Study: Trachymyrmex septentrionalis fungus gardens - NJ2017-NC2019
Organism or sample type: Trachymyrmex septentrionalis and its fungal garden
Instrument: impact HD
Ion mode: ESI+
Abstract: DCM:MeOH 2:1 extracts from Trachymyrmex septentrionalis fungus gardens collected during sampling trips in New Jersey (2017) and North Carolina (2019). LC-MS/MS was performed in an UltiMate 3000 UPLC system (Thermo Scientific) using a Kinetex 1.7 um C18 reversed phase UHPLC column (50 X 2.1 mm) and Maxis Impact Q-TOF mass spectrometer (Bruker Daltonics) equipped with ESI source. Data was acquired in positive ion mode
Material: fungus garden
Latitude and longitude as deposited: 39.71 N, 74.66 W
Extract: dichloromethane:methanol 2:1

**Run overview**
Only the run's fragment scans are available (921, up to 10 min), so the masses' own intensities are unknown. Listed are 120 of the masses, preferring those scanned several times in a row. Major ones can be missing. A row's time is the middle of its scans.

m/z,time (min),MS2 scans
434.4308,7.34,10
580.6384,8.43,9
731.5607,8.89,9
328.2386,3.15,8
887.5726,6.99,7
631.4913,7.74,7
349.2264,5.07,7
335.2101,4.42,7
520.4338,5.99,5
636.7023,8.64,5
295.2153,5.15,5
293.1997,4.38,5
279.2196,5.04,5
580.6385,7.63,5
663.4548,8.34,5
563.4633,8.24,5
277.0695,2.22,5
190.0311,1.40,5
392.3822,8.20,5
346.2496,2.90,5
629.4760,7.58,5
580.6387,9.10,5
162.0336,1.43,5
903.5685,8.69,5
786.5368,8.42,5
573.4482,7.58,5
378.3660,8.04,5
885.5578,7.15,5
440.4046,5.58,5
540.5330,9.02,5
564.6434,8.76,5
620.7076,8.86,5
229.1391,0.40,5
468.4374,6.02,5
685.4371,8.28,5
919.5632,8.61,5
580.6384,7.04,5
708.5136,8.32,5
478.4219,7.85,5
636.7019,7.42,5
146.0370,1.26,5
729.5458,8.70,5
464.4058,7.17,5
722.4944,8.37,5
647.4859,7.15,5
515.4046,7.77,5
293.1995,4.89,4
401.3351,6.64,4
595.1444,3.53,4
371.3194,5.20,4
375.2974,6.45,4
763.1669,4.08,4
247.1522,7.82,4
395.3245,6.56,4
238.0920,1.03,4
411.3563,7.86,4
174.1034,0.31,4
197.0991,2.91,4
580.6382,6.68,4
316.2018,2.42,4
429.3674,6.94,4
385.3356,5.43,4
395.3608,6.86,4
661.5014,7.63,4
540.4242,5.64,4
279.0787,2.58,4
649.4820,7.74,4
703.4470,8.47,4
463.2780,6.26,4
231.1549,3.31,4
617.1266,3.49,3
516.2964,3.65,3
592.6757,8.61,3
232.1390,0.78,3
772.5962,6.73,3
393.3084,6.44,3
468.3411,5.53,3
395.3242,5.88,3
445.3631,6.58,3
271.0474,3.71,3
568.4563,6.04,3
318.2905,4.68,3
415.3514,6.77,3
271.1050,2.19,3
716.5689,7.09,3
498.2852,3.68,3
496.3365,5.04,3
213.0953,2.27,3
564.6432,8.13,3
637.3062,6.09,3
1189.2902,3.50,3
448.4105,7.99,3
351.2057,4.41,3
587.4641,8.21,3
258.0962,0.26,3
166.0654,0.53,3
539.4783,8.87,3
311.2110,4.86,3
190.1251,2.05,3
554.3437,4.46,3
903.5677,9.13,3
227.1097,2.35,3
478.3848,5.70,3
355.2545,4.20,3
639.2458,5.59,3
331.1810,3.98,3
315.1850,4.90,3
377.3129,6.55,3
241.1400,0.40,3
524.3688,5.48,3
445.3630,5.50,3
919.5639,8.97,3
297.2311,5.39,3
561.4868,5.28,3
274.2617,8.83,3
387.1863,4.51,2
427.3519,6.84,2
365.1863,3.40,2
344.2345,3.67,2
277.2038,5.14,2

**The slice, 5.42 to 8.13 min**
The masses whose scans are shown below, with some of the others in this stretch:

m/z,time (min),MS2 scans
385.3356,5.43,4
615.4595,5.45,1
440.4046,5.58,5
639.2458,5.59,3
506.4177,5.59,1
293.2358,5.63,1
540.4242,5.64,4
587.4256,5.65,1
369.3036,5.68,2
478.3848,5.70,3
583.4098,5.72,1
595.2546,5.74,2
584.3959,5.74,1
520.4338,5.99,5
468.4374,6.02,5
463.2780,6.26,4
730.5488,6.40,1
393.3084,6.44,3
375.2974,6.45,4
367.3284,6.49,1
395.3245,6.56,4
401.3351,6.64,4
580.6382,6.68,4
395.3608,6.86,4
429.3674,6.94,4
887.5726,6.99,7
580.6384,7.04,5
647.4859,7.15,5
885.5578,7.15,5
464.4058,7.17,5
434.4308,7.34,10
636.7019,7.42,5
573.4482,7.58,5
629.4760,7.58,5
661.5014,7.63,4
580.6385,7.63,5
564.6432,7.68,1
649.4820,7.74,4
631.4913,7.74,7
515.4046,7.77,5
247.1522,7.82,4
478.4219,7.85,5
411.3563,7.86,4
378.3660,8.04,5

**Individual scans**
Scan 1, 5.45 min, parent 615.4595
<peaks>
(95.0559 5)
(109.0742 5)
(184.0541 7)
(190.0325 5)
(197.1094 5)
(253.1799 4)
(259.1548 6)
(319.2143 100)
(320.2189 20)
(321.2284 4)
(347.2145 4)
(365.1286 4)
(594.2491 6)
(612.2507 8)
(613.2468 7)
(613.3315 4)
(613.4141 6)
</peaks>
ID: Candidate ion formulas, none certain: C33H63N2O8+, score 0.09. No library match.

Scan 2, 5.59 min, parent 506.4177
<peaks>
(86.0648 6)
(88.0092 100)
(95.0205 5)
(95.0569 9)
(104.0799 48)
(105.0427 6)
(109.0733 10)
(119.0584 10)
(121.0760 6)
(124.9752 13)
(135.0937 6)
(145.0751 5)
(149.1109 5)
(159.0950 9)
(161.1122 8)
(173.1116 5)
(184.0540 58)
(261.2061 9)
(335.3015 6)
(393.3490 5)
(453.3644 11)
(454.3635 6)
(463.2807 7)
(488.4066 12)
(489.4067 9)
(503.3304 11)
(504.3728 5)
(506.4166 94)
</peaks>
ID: Losses from the precursor: H2O to 488.4066. Low-mass fragments fit 121.0760 C7H9N2+. No confident formula. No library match.

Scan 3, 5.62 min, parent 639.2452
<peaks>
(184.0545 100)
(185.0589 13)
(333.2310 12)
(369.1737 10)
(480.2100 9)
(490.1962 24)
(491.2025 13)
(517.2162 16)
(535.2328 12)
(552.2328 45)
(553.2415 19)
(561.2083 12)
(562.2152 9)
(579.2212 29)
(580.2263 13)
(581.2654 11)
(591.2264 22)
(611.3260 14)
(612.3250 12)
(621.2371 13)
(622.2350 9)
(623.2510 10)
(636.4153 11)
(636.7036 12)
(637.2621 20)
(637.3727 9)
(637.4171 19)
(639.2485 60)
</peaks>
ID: Best ion formula, uncertain: C35H35N4O8+. A better scan would help confirm this.

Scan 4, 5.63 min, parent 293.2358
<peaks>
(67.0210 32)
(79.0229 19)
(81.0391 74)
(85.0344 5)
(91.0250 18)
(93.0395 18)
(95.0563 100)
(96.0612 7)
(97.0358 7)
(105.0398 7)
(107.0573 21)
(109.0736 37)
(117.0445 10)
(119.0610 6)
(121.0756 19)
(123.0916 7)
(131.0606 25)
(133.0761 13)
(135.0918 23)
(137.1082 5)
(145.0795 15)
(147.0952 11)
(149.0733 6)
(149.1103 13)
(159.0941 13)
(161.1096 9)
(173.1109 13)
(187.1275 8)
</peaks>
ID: No confident formula. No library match.

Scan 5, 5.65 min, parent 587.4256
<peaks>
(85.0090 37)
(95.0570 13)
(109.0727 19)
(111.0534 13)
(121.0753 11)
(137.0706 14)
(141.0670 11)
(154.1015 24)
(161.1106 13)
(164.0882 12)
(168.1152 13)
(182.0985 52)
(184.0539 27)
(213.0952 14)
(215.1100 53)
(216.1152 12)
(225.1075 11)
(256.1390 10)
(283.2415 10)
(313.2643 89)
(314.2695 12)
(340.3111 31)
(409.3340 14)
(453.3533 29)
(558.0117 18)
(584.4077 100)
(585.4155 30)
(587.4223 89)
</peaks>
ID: Low-mass fragments fit 137.0706 C7H9N2O+. No confident formula. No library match.

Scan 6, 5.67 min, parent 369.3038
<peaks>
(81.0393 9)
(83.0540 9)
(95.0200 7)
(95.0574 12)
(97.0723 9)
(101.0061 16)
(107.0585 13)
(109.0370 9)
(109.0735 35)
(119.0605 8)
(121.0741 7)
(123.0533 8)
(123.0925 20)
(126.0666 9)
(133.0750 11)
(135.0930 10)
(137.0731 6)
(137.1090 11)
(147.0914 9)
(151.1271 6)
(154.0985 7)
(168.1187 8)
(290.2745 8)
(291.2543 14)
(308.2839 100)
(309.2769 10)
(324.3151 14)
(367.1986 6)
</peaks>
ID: Low-mass fragments fit 147.0914 C9H11N2+, 126.0666 C5H8N3O+, 119.0605 C7H7N2+. No confident formula. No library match.

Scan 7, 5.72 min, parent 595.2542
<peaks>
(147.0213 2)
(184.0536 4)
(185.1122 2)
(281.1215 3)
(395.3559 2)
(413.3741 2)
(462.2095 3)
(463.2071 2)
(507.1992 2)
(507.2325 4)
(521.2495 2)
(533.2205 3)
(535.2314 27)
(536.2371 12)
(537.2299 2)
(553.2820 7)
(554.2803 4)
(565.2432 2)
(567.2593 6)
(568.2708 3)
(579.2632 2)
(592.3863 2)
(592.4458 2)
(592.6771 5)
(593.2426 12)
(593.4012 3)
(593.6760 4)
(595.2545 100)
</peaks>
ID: Best ion formula, uncertain: C31H40NaO10+. A better scan would help confirm this.

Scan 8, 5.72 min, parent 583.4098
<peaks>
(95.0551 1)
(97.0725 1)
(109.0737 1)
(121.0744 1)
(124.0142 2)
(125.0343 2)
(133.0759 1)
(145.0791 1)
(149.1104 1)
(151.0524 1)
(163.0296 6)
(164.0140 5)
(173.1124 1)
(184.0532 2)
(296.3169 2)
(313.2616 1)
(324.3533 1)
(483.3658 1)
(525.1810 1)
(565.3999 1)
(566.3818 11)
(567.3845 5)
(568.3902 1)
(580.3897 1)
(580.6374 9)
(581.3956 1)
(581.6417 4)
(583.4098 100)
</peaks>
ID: Losses from the precursor: NH3 to 566.3818. Low-mass fragments fit 133.0759 C8H9N2+, 125.0343 C5H5N2O2+. No confident formula. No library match.

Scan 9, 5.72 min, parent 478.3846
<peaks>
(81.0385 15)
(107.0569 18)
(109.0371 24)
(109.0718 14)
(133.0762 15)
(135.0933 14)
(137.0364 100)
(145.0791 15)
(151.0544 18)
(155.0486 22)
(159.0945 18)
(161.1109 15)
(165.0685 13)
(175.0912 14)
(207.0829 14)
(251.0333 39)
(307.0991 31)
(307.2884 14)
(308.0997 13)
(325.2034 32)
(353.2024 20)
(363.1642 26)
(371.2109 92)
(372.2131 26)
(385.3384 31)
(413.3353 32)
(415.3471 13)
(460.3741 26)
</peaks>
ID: Losses from the precursor: H2O to 460.3741. Low-mass fragments fit 151.0544 C12H7+, 133.0762 C8H9N2+. No confident formula. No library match.

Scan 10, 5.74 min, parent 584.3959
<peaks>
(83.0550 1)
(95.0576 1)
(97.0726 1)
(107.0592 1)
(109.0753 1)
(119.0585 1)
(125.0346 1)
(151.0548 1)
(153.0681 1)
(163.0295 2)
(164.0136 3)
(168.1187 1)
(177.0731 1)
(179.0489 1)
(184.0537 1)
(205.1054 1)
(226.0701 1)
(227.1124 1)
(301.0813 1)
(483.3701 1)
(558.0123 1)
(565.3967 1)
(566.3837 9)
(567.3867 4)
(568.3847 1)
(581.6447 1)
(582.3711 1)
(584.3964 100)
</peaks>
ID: Losses from the precursor: H2O to 566.3837. Low-mass fragments fit 125.0346 C5H5N2O2+. No confident formula. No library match.

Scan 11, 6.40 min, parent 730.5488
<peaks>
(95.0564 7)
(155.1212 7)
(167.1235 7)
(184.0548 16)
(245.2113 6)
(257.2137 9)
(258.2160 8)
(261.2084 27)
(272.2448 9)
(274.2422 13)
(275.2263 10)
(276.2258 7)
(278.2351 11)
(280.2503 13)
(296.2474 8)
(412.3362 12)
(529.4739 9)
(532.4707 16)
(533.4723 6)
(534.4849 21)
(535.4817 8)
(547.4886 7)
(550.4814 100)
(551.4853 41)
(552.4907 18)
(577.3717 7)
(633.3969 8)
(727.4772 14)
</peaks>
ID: Likely the lipid HexCer 34:2;O4 (C40H75NO10, [M+H]+). Confidence 0.76.
Peaks:
245.2113 C14H29O3+
261.2084 C17H27NO+•
547.4886 C39H63O+
550.4814 C34H64NO4+

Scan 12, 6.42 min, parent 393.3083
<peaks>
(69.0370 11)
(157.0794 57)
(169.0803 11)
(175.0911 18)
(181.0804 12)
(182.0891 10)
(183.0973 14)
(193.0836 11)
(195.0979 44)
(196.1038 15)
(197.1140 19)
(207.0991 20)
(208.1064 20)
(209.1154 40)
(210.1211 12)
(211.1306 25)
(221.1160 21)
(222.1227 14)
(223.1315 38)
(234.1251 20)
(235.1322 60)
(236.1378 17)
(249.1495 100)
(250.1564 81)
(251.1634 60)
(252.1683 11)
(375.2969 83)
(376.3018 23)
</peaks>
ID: Losses from the precursor: H2O to 375.2969. No confident formula. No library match.

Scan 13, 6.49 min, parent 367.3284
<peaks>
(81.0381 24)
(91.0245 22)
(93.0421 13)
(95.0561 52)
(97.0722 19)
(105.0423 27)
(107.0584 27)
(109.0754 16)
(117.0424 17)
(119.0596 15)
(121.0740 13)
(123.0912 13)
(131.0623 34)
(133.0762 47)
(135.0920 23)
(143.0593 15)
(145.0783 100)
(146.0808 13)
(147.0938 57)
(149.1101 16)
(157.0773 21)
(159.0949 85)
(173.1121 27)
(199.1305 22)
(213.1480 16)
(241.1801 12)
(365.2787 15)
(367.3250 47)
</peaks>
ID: Low-mass fragments fit 135.0920 C8H11N2+, 133.0762 C8H9N2+, 123.0912 C7H11N2+. No confident formula. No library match.

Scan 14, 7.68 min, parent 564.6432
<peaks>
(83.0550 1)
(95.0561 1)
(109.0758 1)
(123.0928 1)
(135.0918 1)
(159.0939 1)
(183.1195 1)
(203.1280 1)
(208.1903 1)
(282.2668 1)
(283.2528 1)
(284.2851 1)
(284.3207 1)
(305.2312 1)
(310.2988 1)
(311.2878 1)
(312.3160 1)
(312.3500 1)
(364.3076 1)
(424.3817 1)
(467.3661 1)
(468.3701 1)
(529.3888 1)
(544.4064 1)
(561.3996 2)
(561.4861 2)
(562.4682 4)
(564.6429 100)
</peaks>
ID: Low-mass fragments fit 135.0918 C8H11N2+, 109.0758 C6H9N2+. No confident formula. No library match.

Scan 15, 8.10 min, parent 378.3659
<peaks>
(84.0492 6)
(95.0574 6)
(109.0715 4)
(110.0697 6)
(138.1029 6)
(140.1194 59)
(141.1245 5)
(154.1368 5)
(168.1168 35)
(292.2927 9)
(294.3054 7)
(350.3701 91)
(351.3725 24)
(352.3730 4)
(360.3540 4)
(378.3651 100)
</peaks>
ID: Losses from the precursor: CO to 350.3701. Low-mass fragments fit 138.1029 C7H12N3+. No confident formula. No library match.

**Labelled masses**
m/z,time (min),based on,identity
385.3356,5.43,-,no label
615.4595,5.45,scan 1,no label
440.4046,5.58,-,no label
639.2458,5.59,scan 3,tentatively C35H35N4O8+
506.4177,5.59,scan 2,no label
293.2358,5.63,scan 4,no label
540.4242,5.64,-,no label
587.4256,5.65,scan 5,no label
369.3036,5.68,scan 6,no label
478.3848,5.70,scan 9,no label
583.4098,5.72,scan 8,no label
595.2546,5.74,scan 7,tentatively C31H40NaO10+
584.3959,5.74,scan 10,no label
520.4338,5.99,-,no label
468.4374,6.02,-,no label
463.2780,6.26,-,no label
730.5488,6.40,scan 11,"likely HexCer 34:2;O4, C40H75NO10 [M+H]+"
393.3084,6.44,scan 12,no label
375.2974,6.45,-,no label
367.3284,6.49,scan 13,no label
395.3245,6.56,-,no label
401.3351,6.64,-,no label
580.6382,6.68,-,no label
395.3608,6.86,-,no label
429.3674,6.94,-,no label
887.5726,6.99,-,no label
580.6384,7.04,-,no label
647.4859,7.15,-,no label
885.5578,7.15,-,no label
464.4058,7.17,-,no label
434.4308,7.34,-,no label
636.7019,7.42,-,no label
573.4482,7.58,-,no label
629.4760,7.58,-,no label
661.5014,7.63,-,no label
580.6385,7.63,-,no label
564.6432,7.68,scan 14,no label
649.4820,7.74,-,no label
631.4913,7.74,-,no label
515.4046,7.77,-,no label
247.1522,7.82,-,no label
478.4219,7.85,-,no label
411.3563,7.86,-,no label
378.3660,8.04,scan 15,no label